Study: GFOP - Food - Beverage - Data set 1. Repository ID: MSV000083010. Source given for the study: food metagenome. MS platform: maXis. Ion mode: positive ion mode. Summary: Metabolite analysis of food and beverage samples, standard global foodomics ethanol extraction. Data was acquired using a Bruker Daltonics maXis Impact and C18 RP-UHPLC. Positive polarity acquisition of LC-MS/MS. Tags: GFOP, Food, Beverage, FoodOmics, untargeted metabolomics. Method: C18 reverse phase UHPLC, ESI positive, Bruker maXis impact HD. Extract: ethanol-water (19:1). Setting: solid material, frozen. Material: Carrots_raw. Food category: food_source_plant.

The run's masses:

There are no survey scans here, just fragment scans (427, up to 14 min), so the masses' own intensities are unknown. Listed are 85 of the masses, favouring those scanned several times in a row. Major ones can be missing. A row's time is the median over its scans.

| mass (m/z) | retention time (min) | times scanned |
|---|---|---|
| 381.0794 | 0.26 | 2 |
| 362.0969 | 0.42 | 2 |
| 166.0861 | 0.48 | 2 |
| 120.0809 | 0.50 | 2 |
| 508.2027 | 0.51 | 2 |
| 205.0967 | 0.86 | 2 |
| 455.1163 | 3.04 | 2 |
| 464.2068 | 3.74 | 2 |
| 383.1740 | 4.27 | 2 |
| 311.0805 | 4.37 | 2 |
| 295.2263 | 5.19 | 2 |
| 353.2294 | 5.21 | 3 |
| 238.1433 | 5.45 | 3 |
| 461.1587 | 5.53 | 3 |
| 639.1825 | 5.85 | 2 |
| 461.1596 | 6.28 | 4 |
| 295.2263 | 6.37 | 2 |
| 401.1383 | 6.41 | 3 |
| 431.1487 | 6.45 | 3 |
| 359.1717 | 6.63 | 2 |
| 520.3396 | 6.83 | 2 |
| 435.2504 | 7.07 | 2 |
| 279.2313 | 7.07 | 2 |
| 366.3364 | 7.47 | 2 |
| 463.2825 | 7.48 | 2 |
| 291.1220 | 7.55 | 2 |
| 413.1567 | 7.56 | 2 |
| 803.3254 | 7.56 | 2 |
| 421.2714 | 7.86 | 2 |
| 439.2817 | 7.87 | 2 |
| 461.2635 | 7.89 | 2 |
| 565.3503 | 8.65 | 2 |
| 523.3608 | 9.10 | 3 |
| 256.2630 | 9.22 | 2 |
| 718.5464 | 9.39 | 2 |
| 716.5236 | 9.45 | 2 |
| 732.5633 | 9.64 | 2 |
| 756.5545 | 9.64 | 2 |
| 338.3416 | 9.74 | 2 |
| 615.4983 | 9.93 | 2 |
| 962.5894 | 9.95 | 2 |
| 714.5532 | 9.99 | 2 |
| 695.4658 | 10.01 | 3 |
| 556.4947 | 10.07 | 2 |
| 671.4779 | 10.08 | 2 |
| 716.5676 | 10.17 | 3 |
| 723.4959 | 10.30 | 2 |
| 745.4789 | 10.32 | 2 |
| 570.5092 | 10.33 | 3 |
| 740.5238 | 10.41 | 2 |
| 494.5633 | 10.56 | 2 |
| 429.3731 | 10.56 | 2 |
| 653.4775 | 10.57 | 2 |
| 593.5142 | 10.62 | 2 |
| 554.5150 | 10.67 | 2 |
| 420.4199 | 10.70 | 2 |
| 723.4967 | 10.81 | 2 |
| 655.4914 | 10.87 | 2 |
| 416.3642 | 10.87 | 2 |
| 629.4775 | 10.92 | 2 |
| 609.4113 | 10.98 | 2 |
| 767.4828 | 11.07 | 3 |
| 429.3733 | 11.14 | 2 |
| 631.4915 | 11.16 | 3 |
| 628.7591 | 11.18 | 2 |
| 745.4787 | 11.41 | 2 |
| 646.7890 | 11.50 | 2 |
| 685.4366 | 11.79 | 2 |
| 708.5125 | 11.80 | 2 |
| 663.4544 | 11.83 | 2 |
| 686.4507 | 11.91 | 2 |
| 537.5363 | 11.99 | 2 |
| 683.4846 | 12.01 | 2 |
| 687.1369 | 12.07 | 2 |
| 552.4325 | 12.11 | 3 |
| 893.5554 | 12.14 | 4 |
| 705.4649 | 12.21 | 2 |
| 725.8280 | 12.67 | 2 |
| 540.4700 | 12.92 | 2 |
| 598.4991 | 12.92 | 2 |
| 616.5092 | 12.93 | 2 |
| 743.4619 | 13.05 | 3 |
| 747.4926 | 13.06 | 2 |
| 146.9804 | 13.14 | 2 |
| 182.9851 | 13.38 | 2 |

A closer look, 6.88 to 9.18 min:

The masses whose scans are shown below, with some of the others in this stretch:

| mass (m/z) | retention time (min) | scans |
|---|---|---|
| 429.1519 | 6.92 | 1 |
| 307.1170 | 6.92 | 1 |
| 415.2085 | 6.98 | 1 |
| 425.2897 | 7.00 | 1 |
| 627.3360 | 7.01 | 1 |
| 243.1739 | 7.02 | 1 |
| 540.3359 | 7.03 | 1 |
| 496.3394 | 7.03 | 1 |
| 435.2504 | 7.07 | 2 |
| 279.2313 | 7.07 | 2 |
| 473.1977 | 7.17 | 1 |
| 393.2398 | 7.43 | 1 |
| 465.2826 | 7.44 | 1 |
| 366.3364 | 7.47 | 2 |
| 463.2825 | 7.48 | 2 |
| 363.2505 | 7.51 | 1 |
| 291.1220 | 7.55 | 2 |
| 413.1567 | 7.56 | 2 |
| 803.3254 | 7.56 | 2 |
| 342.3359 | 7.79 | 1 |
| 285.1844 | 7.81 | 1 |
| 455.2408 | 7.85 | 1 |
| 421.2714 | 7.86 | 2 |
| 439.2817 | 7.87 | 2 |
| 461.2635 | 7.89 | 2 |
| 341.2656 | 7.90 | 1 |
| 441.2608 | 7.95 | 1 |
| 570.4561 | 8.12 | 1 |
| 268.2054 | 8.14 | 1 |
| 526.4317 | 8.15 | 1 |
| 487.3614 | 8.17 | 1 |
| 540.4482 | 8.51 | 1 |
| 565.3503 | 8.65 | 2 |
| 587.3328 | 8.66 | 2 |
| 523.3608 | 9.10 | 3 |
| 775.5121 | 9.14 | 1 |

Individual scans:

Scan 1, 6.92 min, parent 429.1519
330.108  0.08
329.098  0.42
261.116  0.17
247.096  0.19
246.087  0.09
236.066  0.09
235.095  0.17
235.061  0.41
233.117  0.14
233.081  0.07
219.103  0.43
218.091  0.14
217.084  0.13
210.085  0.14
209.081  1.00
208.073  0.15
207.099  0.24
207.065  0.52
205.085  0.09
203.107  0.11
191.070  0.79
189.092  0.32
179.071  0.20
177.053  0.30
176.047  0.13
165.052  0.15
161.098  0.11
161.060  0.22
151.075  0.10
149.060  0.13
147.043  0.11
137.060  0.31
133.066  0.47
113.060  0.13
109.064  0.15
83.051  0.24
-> Tentatively CC=C(C)C(=O)OC(c1cc(OC)c2c(c1)OCO2)C(C)OC(=O)C1(C)OC1C or a related isomer (C21H26O8, [M+Na]+). Estimated probability 0.51. Likely class: Benzodioxoles.
Peak assignments: 247.096 C14H15O4+ loss of C7H11NaO4; 235.095 C11H16NaO4+ loss of C10H10O4; 235.061 C12H11O5+ loss of C9H15NaO3; 233.081 C13H13O4+ loss of C8H13NaO4; 219.103 C13H15O3+; 217.084 C11H14NaO3+; 209.081 C11H13O4+; 208.073 C11H12O4+•; 203.107 C13H15O2+; 189.092 C12H13O2+; 179.071 C10H11O3+; 177.053 C8H10NaO3+; 176.047 C10H8O3+•; 165.052 C7H10NaO3+; 161.060 C10H9O2+; 149.060 C9H9O2+; 147.043 C7H8NaO2+; 137.060 C8H9O2+; 133.066 C9H9O+; 113.060 C6H9O2+
Ranked candidates for C21H26O8 [M+Na]+: CC=C(C)C(=O)OC(c1cc(OC)c2c(c1)OCO2)C(C)OC(=O)C1(C)OC1C, p=0.19; COc1cc(C(OC(=O)C=C(C)C)C(C)OC(=O)C2(C)OC2C)cc2c1OCO2, p=0.14; none of these, p=0.67

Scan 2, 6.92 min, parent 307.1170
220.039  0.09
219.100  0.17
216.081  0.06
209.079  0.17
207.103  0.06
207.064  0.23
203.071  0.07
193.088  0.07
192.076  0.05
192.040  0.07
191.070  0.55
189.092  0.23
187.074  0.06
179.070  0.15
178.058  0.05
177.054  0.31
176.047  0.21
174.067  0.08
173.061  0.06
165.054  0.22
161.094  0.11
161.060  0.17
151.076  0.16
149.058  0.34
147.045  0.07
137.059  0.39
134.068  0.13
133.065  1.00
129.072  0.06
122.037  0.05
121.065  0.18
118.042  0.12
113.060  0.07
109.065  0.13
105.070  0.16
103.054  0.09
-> Composition C16H19O6+; not identified further. Estimated probability 0.98.
Peak assignments: 207.103 C12H15O3+ loss of C4H4O3; 203.071 C12H11O3+ loss of C4H8O3; 191.070 C11H11O3+ loss of C5H8O3; 189.092 C12H13O2+ loss of C4H6O4; 179.070 C10H11O3+ loss of C6H8O3; 176.047 C10H8O3+•; 173.061 C11H9O2+ loss of C5H10O4; 161.060 C10H9O2+ loss of C6H10O4; 151.076 C9H11O2+ loss of C7H8O4; 147.045 C9H7O2+ loss of C7H12O4; 137.059 C8H9O2+ loss of C8H10O4; 133.065 C9H9O+ loss of C7H10O5; 121.065 C8H9O+ loss of C8H10O5; 118.042 C8H6O+•; 113.060 C6H9O2+ loss of C10H10O4; 109.065 C7H9O+ loss of C9H10O5; 105.070 C8H9+; 103.054 C8H7+

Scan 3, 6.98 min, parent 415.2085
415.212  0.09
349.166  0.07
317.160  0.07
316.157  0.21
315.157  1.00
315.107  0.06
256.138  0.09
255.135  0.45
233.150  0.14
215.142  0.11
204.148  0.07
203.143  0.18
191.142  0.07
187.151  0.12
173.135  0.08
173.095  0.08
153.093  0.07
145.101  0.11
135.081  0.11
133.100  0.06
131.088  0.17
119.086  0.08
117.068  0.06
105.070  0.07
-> Ion C22H32NaO6+, likely [M+Na]+ of C22H32O6; structure open. Estimated probability 0.94.
Peak assignments: 415.212 precursor; 349.166 C19H25O6+ loss of C3H7Na; 315.157 C17H24NaO4+ loss of C5H8O2; 255.135 C15H20NaO2+ loss of C7H12O4; 215.142 C13H20NaO+; 203.143 C14H19O+; 191.142 C11H20NaO+; 173.095 C10H14NaO+; 145.101 C11H13+; 135.081 C9H11O+; 119.086 C9H11+; 105.070 C8H9+

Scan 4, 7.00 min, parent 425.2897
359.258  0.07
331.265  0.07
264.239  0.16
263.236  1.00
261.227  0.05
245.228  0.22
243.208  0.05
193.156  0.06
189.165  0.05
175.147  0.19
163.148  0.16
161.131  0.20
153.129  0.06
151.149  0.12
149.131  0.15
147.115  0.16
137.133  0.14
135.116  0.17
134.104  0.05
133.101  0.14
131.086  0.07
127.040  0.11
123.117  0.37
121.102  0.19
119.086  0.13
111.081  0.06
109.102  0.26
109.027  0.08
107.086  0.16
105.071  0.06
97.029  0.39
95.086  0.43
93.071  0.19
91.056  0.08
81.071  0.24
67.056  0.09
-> Composition C24H41O6+; not identified further. Estimated probability 0.99.
Peak assignments: 359.258 C23H35O3+; 331.265 C22H35O2+ loss of C2H6O4; 245.228 C18H29+ loss of C6H12O6; 189.165 C14H21+; 163.148 C12H19+; 153.129 C10H17O+; 151.149 C11H19+; 137.133 C10H17+; 133.101 C10H13+; 131.086 C10H11+; 127.040 C6H7O3+; 123.117 C9H15+; 121.102 C9H13+; 119.086 C9H11+; 111.081 C7H11O+; 109.102 C8H13+; 107.086 C8H11+; 97.029 C5H5O2+; 95.086 C7H11+; 93.071 C7H9+

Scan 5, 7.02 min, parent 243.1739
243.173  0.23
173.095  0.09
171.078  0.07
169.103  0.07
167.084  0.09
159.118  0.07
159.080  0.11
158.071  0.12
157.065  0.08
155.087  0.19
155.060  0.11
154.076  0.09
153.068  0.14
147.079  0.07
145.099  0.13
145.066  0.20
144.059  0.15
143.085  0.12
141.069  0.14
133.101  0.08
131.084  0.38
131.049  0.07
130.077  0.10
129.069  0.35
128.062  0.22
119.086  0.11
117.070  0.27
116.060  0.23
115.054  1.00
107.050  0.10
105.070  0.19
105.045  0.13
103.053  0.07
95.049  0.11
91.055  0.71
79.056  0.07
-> Composition C17H23O+; not identified further. Another ion of the same compound would help confirm this. Estimated probability 0.98.
Peak assignments: 243.173 precursor; 159.118 C12H15+ loss of C5H8O; 159.080 C11H11O+ loss of C6H12; 157.065 C11H9O+ loss of C6H14; 155.087 C12H11+ loss of C5H12O; 145.066 C10H9O+ loss of C7H14; 141.069 C11H9+ loss of C6H14O; 133.101 C10H13+ loss of C7H10O; 131.049 C9H7O+ loss of C8H16; 128.062 C10H8+•; 119.086 C9H11+ loss of C8H12O; 117.070 C9H9+ loss of C8H14O; 115.054 C9H7+ loss of C8H16O; 107.050 C7H7O+ loss of C10H16; 105.070 C8H9+ loss of C9H14O; 95.049 C6H7O+ loss of C11H16; 91.055 C7H7+ loss of C10H16O

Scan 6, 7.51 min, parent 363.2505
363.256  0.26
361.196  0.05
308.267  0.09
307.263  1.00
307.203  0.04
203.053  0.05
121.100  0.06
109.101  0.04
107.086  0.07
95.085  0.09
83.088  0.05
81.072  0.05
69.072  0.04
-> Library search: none. No formula scored well. Fragments with one fitting formula: 107.086 C8H11+, 95.085 C7H11+.

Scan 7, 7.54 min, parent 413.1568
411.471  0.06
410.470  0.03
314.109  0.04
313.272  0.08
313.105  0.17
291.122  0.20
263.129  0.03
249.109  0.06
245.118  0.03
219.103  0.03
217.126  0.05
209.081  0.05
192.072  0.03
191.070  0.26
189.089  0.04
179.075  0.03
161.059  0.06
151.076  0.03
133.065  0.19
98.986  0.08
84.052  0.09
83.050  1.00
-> Ion C21H26NaO7+, likely [M+Na]+ of C21H26O7; structure open. Another ion of the same compound would help confirm this. Estimated probability 0.85.
Peak assignments: 313.105 C16H18NaO5+ loss of C5H8O2; 209.081 C11H13O4+; 191.070 C11H11O3+; 133.065 C9H9O+; 83.050 C5H7O+

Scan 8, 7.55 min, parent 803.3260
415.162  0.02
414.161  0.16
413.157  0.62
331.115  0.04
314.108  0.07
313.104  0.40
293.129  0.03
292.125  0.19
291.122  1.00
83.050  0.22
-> Appears at about the same time as scan 7, and the two masses fit one molecule, C21H26O7, as [M+Na]+ there and [2M+Na]+ here. So this ion is probably C42H52NaO14+.
Peak assignments: 413.157 C21H26NaO7+; 313.104 C16H18NaO5+; 83.050 C5H7O+

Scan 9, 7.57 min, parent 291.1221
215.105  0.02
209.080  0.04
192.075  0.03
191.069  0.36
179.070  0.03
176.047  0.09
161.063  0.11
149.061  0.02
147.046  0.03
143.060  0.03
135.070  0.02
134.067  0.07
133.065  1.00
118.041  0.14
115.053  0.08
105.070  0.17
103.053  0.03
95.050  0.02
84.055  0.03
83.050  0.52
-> Composition C16H19O5+; not identified further. Estimated probability 0.97.
Peak assignments: 133.065 C9H9O+ loss of C7H10O4; 118.041 C8H6O+•; 105.070 C8H9+ loss of C8H10O5; 83.050 C5H7O+
Ranked candidates for C16H18O5 [M+H]+: CC=C(C)C(=O)OCC=Cc1cc(OC)c2c(c1)OCO2 (in silico), p=0.10; CC=C(C)C(=O)OC(=CC)c1cc(OC)c2c(c1)OCO2 (in silico), p=0.05; COc1cc(C=CCOC(=O)C=C(C)C)cc2c1OCO2 (in silico), p=0.04; none of these, p=0.81

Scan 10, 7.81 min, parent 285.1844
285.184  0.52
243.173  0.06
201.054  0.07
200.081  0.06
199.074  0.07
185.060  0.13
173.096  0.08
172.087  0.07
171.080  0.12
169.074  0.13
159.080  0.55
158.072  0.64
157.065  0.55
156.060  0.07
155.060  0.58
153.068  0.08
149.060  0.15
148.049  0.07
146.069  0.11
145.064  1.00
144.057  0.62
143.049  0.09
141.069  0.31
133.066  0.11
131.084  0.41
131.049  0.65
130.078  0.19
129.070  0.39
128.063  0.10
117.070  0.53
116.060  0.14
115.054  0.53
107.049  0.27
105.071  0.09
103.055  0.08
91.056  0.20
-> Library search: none. No formula scored well. Fragments with one fitting formula: 172.087 C10H10N3+, 129.070 C10H9+, 117.070 C9H9+, 115.054 C9H7+, 103.055 C8H7+.

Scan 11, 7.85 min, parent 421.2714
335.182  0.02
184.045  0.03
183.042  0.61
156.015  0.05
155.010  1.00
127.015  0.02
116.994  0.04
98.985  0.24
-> Composition C21H42O6P+; not identified further. Another ion of the same compound would help confirm this. Estimated probability 0.93.
Peak assignments: 183.042 C5H12O5P+; 155.010 C3H8O5P+; 98.985 H4O4P+

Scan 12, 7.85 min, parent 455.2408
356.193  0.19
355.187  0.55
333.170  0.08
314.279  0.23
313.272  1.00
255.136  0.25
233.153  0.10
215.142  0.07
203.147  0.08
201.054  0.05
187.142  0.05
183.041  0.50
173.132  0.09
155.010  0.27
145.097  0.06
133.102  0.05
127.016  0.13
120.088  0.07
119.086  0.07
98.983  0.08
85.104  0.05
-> Composition C25H36NaO6+; not identified further. This scan alone may not settle the call.

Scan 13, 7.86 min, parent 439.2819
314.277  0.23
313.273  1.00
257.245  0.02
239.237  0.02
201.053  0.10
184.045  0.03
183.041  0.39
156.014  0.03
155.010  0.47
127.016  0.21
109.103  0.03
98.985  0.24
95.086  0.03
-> Tentatively CCCCCCCCCCCCCCCC(=O)OCC(O)COP(=O)(O)OCC or a related isomer (C21H43O7P, [M+H]+). Estimated probability 0.69. Likely class: Glycerophospholipids.
Peak assignments: 313.273 C19H37O3+ loss of C2H7O4P; 201.053 C5H14O6P+; 183.041 C5H12O5P+; 155.010 C3H8O5P+; 127.016 C2H8O4P+; 98.985 H4O4P+

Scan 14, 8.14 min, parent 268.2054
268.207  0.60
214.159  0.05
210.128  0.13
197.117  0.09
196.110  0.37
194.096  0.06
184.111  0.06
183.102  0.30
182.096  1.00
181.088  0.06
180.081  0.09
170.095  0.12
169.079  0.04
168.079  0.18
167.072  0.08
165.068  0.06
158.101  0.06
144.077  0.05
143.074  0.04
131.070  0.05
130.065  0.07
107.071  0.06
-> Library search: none. No formula scored well. Fragments with one fitting formula: 130.065 C9H8N+.

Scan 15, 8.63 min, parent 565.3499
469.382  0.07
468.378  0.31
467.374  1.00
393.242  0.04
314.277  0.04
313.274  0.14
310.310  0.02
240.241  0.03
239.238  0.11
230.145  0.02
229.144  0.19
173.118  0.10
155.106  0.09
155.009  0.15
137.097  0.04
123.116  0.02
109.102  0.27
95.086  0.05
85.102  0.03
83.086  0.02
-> Likely the lipid PA 25:1;O (C28H53O9P, [M+H]+). Estimated probability 0.78.
Peak assignments: 467.374 C28H51O5+ loss of H3PO4; 313.274 C19H37O3+; 239.238 C16H31O+; 229.144 C12H21O4+; 173.118 C9H17O3+; 155.106 C9H15O2+; 109.102 C8H13+; 95.086 C7H11+

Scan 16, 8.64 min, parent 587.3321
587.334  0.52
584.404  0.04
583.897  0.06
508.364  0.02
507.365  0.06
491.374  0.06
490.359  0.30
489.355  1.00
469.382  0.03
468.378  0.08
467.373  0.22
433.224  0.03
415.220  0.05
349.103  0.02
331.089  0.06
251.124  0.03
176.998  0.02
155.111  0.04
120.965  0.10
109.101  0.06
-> Appears at about the same time as scan 15, and the two masses fit one molecule, C28H53O9P, as [M+H]+ there and [M+Na]+ here. Likely the lipid PA 25:1;O (C28H53O9P, [M+Na]+). Estimated probability 0.72.
Peak assignments: 587.334 precursor; 507.365 C28H52NaO6+ loss of HPO3; 489.355 C28H50NaO5+ loss of H3PO4; 467.373 C26H52NaO5+ loss of C2HO4P; 109.101 C8H13+

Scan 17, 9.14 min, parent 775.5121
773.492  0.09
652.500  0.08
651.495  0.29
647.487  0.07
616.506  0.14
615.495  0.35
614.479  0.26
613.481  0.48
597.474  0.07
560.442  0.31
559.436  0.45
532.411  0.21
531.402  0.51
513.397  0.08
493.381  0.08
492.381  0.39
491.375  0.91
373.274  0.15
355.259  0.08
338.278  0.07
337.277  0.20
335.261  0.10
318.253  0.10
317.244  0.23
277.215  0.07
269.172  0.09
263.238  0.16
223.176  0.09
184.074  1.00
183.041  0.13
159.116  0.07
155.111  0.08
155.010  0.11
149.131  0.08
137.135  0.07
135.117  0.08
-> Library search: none. No formula scored well. Fragments with one fitting formula: 135.117 C10H15+.

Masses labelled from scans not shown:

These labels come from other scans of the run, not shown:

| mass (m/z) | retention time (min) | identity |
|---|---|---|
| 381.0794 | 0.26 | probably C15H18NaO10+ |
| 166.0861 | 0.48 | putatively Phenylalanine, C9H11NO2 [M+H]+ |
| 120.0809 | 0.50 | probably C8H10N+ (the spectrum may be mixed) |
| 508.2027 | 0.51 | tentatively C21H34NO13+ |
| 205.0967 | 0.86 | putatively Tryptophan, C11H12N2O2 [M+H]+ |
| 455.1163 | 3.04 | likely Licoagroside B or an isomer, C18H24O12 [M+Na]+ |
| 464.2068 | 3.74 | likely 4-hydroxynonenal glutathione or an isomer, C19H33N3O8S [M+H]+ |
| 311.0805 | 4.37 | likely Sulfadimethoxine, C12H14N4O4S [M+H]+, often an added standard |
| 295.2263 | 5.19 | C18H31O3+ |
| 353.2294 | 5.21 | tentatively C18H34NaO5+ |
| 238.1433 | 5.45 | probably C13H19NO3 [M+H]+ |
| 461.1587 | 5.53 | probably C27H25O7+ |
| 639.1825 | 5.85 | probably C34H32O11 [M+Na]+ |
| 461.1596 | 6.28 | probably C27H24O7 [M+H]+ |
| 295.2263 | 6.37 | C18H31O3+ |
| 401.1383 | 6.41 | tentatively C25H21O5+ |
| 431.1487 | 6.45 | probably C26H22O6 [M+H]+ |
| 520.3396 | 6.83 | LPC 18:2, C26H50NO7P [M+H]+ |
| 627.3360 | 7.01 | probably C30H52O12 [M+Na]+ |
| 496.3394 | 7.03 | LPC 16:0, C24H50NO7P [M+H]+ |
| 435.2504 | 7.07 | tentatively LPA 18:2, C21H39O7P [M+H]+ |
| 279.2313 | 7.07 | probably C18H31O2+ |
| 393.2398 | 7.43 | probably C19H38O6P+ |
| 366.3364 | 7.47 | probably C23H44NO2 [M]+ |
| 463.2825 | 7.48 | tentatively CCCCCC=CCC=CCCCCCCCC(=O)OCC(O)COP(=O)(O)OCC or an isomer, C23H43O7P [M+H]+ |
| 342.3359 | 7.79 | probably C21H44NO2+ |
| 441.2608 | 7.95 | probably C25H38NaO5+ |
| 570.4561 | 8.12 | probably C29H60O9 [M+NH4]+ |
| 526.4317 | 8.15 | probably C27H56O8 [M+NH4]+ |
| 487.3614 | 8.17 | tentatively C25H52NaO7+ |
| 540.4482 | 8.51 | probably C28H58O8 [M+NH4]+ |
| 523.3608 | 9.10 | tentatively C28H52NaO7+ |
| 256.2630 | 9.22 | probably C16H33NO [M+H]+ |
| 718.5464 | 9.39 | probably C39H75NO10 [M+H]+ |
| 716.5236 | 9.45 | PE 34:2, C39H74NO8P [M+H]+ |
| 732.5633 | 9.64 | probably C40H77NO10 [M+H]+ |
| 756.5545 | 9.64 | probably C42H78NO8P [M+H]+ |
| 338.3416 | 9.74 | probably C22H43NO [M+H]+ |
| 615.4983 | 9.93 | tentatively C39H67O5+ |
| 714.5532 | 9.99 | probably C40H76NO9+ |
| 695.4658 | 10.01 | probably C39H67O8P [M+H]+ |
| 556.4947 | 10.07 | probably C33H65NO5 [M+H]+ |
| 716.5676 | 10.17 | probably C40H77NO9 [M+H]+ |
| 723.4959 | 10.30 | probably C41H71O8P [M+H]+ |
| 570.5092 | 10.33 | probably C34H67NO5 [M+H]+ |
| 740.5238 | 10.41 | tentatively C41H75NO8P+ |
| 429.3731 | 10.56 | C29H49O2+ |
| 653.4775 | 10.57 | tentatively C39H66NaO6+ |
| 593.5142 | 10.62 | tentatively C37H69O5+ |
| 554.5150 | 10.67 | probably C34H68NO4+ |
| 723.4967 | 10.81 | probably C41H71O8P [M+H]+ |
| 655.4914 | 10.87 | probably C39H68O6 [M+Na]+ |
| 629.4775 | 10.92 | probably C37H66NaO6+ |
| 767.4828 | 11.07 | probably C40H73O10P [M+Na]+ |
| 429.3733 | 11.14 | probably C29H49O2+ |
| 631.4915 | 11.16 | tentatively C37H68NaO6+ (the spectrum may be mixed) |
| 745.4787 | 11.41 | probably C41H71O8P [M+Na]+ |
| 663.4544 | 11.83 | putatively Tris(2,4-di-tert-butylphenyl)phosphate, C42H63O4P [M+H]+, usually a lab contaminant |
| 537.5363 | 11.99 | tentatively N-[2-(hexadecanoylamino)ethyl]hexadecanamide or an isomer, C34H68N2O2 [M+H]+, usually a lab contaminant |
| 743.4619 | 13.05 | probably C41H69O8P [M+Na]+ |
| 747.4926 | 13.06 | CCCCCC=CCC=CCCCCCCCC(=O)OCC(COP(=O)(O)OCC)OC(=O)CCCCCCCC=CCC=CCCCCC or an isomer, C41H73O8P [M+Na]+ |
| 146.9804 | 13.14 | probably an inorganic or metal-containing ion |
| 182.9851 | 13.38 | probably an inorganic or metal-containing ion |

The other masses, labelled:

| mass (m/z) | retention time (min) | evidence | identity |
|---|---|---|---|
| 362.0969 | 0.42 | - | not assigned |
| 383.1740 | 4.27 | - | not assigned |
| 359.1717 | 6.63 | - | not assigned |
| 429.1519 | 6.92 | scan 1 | tentatively CC=C(C)C(=O)OC(c1cc(OC)c2c(c1)OCO2)C(C)OC(=O)C1(C)OC1C or an isomer, C21H26O8 [M+Na]+ |
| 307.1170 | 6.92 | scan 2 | C16H19O6+ |
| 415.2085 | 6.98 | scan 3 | probably C22H32O6 [M+Na]+ |
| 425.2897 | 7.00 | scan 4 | C24H41O6+ |
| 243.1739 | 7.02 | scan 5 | probably C17H23O+ |
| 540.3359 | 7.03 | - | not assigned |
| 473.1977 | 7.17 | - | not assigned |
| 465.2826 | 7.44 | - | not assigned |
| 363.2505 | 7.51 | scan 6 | not assigned |
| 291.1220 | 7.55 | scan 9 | C16H19O5+ |
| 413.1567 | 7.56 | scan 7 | probably C21H26O7 [M+Na]+ |
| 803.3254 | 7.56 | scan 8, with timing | probably [2M+Na]+ of the molecule that gives 413.1567 (C21H26O7) |
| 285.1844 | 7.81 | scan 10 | not assigned |
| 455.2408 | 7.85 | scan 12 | probably C25H36NaO6+ |
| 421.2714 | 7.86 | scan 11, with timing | probably [M+H-H2O]+ of the molecule that gives 439.2817 (tentatively CCCCCCCCCCCCCCCC(=O)OCC(O)COP(=O)(O)OCC or an isomer) |
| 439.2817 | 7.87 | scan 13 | tentatively CCCCCCCCCCCCCCCC(=O)OCC(O)COP(=O)(O)OCC or an isomer, C21H43O7P [M+H]+ |
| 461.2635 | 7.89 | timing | probably [M+Na]+ of the molecule that gives 439.2817 (tentatively CCCCCCCCCCCCCCCC(=O)OCC(O)COP(=O)(O)OCC or an isomer) |
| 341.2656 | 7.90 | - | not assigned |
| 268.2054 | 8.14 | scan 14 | not assigned |
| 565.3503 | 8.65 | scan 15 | likely PA 25:1;O, C28H53O9P [M+H]+ |
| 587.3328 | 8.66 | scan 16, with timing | probably [M+Na]+ of the molecule that gives 565.3503 (likely PA 25:1;O) |
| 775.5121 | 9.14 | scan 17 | not assigned |
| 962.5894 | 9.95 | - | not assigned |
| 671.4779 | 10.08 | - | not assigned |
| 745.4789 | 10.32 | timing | probably [M+Na]+ of the molecule that gives 723.4959 (C41H71O8P) |
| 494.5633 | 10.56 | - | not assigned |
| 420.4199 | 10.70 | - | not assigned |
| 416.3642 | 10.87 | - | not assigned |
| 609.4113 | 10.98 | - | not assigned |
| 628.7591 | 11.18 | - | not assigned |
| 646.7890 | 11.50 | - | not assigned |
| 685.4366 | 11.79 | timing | probably [M+Na]+ of the molecule that gives 663.4544 (putatively Tris(2,4-di-tert-butylphenyl)phosphate), usually a lab contaminant |
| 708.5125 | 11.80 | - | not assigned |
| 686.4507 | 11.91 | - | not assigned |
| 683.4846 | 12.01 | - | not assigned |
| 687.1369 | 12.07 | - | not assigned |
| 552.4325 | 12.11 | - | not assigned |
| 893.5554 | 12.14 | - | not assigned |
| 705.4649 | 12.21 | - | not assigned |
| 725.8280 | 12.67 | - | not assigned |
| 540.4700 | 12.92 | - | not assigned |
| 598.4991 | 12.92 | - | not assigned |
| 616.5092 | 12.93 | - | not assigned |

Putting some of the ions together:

- At 7.56 min, 2 masses probably come from one molecule, C21H26O7: 413.1567 [M+Na]+ and 803.3254 [2M+Na]+.
- At 7.87 min, 3 masses probably come from one molecule, tentatively CCCCCCCCCCCCCCCC(=O)OCC(O)COP(=O)(O)OCC or an isomer (C21H43O7P): 439.2817 [M+H]+, 461.2635 [M+Na]+ and 421.2714 [M+H-H2O]+.
- At 8.65 min, 2 masses probably come from one molecule, likely PA 25:1;O (C28H53O9P): 565.3503 [M+H]+ and 587.3328 [M+Na]+.
- At 10.30 min, 2 masses probably come from one molecule, C41H71O8P: 723.4959 [M+H]+ and 745.4789 [M+Na]+.
- At 11.83 min, 2 masses probably come from one molecule, putatively Tris(2,4-di-tert-butylphenyl)phosphate (C42H63O4P), usually a lab contaminant: 663.4544 [M+H]+ and 685.4366 [M+Na]+.